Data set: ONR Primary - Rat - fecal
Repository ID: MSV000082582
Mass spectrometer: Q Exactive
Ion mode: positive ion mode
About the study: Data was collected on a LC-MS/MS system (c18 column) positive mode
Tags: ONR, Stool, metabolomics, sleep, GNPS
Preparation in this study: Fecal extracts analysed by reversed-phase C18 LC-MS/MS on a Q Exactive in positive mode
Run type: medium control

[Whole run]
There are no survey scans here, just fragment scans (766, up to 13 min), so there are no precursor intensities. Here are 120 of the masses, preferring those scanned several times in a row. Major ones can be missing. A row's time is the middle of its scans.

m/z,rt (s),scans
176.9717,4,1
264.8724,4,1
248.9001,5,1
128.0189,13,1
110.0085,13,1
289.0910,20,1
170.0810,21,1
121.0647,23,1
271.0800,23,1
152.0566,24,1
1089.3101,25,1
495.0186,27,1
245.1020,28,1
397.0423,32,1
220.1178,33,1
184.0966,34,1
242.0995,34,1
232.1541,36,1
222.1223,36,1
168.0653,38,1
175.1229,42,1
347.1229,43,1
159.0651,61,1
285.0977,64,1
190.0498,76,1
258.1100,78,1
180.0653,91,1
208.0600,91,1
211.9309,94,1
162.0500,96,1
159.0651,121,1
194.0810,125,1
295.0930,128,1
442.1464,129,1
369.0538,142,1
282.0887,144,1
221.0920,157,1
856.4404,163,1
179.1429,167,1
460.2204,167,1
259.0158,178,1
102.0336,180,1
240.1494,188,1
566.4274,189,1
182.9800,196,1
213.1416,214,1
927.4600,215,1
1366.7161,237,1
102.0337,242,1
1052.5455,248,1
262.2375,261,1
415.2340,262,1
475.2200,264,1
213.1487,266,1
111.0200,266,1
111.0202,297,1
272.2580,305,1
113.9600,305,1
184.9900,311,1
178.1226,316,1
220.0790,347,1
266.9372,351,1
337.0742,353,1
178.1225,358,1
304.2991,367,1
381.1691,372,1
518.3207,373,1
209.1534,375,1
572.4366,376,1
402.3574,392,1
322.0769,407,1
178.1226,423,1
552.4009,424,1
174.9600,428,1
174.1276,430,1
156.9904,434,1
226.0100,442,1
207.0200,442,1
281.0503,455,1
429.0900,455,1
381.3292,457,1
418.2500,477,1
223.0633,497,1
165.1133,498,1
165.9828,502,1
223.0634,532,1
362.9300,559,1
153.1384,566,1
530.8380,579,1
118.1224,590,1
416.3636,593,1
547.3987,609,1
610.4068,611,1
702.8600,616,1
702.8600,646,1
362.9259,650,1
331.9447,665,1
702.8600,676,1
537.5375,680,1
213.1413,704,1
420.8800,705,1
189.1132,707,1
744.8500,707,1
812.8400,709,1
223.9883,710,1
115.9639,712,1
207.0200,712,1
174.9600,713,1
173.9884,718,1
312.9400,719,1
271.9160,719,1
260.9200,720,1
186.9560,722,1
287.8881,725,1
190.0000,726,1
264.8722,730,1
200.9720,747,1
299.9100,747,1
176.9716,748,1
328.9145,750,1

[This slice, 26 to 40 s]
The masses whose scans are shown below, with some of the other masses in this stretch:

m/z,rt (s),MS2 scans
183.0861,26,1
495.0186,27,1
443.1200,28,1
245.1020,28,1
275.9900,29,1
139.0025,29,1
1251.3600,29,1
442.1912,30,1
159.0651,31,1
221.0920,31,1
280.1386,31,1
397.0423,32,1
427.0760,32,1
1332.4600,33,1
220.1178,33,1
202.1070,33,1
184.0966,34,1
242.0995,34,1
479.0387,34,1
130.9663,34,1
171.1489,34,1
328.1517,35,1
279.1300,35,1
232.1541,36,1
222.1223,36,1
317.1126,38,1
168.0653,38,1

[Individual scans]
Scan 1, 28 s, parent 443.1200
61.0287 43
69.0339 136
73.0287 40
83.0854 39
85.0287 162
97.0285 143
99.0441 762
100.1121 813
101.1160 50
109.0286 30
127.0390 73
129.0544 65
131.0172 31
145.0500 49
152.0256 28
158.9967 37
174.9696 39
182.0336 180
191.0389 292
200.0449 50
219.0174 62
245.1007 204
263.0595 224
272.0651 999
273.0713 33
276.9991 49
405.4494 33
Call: By mass alone: 129.0544 C6H9O3+, 127.0390 C6H7O3+, 100.1121 C6H14N+, 99.0441 C5H7O2+, 97.0285 C5H5O2+, 85.0287 C4H5O2+, 69.0339 C4H5O+.

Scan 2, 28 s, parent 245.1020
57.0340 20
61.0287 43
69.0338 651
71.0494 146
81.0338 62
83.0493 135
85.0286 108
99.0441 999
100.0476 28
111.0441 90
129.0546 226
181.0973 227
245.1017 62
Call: Ion formula probably C11H17O6+.
Fragment ions:
  245.1017 C11H17O6+ precursor
  129.0546 C6H9O3+
  111.0441 C6H7O2+
  99.0441 C5H7O2+
  85.0286 C4H5O2+
  83.0493 C5H7O+
  81.0338 C5H5O+
  71.0494 C4H7O+
  69.0338 C4H5O+
  61.0287 C2H5O2+

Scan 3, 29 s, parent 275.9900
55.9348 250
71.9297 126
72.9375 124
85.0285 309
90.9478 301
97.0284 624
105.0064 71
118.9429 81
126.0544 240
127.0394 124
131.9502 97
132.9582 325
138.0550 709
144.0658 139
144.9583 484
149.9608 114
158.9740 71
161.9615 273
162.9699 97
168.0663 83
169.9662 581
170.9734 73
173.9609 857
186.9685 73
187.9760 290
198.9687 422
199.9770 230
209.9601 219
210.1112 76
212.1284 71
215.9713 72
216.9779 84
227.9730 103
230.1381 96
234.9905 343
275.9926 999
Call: Reads as inorganic or metal-containing ion.

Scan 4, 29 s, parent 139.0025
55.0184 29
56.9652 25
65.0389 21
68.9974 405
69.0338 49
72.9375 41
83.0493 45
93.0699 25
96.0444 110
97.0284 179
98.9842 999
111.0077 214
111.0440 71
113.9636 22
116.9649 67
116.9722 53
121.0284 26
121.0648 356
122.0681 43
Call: Ion formula probably C6H3O4+. Much of the strong signal is not assigned to this ion.

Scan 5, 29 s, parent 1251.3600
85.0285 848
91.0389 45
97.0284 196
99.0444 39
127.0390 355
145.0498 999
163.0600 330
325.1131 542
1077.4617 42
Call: By mass alone: 163.0600 C6H11O5+, 145.0498 C6H9O4+, 127.0390 C6H7O3+, 97.0284 C5H5O2+, 85.0285 C4H5O2+. Possible markers: 163.0600 (hexose oxonium).

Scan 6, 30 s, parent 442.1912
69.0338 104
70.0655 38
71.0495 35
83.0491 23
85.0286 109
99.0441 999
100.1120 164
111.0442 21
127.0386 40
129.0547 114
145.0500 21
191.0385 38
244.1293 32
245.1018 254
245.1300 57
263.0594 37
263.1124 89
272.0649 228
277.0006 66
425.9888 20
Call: By mass alone: 129.0547 C6H9O3+, 100.1120 C6H14N+, 99.0441 C5H7O2+, 85.0286 C4H5O2+, 69.0338 C4H5O+.

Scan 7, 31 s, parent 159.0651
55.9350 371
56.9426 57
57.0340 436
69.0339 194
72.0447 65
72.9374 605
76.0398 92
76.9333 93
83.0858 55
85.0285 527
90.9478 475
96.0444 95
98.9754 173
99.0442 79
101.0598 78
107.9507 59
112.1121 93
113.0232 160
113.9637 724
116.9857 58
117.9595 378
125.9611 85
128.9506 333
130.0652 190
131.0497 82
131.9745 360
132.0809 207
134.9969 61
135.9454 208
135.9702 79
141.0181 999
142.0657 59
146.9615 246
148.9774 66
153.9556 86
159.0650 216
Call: Ion formula probably C7H11O4+. A better scan would help confirm this. Much of the strong signal is not assigned to this ion.

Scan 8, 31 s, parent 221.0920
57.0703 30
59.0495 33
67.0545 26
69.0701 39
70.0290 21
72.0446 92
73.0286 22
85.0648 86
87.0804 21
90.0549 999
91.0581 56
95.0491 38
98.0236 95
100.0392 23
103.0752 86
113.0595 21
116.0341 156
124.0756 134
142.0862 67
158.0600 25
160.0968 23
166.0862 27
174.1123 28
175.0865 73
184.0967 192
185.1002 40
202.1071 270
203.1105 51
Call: Ion formula probably C11H13N2O3+.
Possible structures for C11H12N2O3 [M+H]+ (probability):
  Oxindolylalanine, NC(CC1C(=O)Nc2ccccc21)C(=O)O (0.15)
  other (0.85)
Fragment ions:
  175.0865 C10H11N2O+ loss of CH2O2
  124.0756 C7H10NO+ loss of C4H3NO2
  116.0341 C4H6NO3+
  98.0236 C4H4NO2+
  90.0549 C3H8NO2+
  85.0648 C5H9O+
  72.0446 C3H6NO+

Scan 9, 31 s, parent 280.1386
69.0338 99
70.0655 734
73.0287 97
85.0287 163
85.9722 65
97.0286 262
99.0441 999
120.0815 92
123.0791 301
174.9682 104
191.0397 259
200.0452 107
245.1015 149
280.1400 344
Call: Ion formula probably C11H22NO7+. Another ion of the same compound would help confirm this.
Fragment ions:
  280.1400 C11H22NO7+ precursor
  245.1015 C11H17O6+ loss of H2O + NH3
  120.0815 C8H10N+
  99.0441 C5H7O2+
  97.0286 C5H5O2+
  85.0287 C4H5O2+
  73.0287 C3H5O2+
  70.0655 C4H8N+
  69.0338 C4H5O+

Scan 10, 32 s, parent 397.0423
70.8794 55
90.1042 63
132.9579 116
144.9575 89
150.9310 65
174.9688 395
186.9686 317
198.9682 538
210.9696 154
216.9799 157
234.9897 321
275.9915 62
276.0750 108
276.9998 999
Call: Reads as inorganic or metal-containing ion.

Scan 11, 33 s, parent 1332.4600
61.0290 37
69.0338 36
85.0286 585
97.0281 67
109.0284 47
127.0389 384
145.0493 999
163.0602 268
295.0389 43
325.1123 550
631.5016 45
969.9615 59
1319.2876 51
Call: By mass alone: 163.0602 C6H11O5+, 145.0493 C6H9O4+, 127.0389 C6H7O3+, 97.0281 C5H5O2+, 85.0286 C4H5O2+. Possible markers: 163.0602 (hexose oxonium).

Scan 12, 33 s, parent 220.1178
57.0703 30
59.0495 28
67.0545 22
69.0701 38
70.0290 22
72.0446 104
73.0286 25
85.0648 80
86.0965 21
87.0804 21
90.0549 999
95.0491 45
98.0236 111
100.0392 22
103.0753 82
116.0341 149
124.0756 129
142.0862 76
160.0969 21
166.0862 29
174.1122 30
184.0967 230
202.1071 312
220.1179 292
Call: [M+H]+, C9H17NO5, CC(C)(CO)C(O)C(=O)NCCC(=O)O, pantothenic acid [level 2]. Belongs to Organooxygen compounds.
Fragment ions:
  220.1179 C9H18NO5+ precursor
  202.1071 C9H16NO4+ loss of H2O
  184.0967 C9H14NO3+ loss of 2 H2O
  174.1122 C8H16NO3+ loss of CH2O2
  166.0862 C9H12NO2+ loss of 3 H2O
  160.0969 C7H14NO3+ from *CNC(=O)C(O)C(C)(C)CO
  142.0862 C7H12NO2+ loss of C2H6O3
  124.0756 C7H10NO+
  116.0341 C4H6NO3+ from *C(=O)NCCC(=O)O
  103.0753 C5H11O2+ from *C(O)C(C)(C)CO
  100.0392 C4H6NO2+
  98.0236 C4H4NO2+
  95.0491 C6H7O+
  90.0549 C3H8NO2+
  87.0804 C5H11O+
  86.0965 C5H12N+
  85.0648 C5H9O+
  73.0286 C3H5O2+
  72.0446 C3H6NO+
  70.0290 C3H4NO+
  69.0701 C5H9+
  67.0545 C5H7+
  59.0495 C3H7O+
  57.0703 C4H9+

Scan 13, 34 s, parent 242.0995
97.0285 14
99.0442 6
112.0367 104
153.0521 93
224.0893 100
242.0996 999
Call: Elutes with scan 12, and the two masses fit one molecule, C9H17NO5, as [M+H]+ there and [M+Na]+ here. [M+Na]+ of C9H17NO5, probably pantothenic acid, CC(C)(CO)C(O)C(=O)NCCC(=O)O.
Possible structures for C9H17NO5 [M+Na]+ (probability):
  pantothenic acid, CC(C)(CO)C(O)C(=O)NCCC(=O)O (0.85)
  other (0.15)
Fragment ions:
  242.0996 C9H17NNaO5+ precursor
  224.0893 C9H15NNaO4+ loss of H2O
  153.0521 C6H10NaO3+ loss of C3H7NO2
  112.0367 C3H7NNaO2+
  99.0442 C5H7O2+
  97.0285 C5H5O2+

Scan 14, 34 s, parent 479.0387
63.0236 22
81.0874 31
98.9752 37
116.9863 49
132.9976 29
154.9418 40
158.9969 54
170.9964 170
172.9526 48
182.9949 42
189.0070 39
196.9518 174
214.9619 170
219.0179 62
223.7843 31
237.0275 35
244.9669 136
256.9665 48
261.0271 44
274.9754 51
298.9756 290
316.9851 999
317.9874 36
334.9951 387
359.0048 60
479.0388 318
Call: Precursor loses C6H10O5 to 316.9851, C6H12O6 to 298.9756.

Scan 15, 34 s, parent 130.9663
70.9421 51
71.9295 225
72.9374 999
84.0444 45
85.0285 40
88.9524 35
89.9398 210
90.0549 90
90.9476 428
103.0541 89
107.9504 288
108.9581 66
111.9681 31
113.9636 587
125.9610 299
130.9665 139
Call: Reads as inorganic or metal-containing ion.

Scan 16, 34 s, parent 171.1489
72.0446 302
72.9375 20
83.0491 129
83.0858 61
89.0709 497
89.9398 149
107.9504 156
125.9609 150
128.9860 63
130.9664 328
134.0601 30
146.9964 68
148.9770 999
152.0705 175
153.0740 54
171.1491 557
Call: Ion formula probably C9H19N2O+. Much of the strong signal is not assigned to this ion.

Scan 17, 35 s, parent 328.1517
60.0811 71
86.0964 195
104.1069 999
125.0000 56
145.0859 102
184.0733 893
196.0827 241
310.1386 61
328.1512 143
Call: Tentatively the lipid LPC 4:0 (C12H26NO7P, [M+H]+).
Fragment ions:
  328.1512 C12H27NO7P+ precursor
  184.0733 C5H15NO4P+
  145.0859 C7H13O3+
  125.0000 C2H6O4P+
  104.1069 C5H14NO+
  86.0964 C5H12N+
  60.0811 C3H10N+

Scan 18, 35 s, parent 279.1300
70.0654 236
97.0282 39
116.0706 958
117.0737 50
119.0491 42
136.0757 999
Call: Ranked ion formulas (unconfirmed): C9H19N4O6+, score 0.41. By mass alone: 136.0757 C8H10NO+, 116.0706 C5H10NO2+, 70.0654 C4H8N+. Possible markers: 136.0757 (tyrosine immonium), 70.0654 (proline immonium).

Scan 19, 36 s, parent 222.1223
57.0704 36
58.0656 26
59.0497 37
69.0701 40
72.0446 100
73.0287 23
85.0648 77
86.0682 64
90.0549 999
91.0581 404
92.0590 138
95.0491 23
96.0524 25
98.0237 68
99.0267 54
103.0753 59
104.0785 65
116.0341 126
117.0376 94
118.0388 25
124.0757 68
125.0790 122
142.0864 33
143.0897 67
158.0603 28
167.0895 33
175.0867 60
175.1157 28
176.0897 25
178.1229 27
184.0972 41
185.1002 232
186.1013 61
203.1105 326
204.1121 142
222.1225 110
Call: C11H16N3O2+; most likely C11H15N3O2 as [M+H]+. No structure assigned.

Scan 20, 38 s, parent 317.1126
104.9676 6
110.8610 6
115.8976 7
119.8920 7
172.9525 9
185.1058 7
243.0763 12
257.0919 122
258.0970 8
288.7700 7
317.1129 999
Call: Ranked ion formulas (unconfirmed): C16H17N2O5+, score 0.33. Precursor loses C2H4O2 to 257.0919.

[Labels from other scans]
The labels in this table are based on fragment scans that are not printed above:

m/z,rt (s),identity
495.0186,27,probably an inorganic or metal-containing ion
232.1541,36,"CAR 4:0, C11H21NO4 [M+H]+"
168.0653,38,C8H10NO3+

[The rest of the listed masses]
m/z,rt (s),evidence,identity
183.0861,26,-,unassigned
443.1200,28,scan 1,unassigned
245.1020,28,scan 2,tentatively C11H17O6+
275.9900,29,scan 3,probably an inorganic or metal-containing ion
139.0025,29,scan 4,tentatively C6H3O4+ (the spectrum may be mixed)
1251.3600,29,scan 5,unassigned
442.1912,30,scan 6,unassigned
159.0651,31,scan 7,tentatively C7H11O4+ (the spectrum may be mixed)
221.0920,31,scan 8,tentatively C11H13N2O3+
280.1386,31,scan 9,tentatively C11H22NO7+
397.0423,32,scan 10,probably an inorganic or metal-containing ion
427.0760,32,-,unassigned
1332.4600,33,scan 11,unassigned
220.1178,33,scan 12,"putatively pantothenic acid, C9H17NO5 [M+H]+"
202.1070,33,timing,probably [M+H-H2O]+ of the molecule that gives 220.1178 (putatively pantothenic acid)
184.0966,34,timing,probably [M+H-2H2O]+ of the molecule that gives 220.1178 (putatively pantothenic acid)
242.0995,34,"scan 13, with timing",probably [M+Na]+ of the molecule that gives 220.1178 (putatively pantothenic acid)
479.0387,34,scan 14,unassigned
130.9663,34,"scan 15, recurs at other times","probably an inorganic or metal-containing ion (perhaps background, or a peak's tail)"
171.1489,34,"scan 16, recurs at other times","tentatively C9H19N2O+ (the spectrum may be mixed) (perhaps background, or a peak's tail)"
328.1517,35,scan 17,"tentatively LPC 4:0, C12H26NO7P [M+H]+"
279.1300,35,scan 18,unassigned
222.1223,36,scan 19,probably C11H15N3O2 [M+H]+
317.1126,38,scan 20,unassigned

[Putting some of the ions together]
- At 33 s, 4 masses probably come from one molecule, putatively pantothenic acid (C9H17NO5): 220.1178 [M+H]+, 242.0995 [M+Na]+, 202.1070 [M+H-H2O]+ and 184.0966 [M+H-2H2O]+.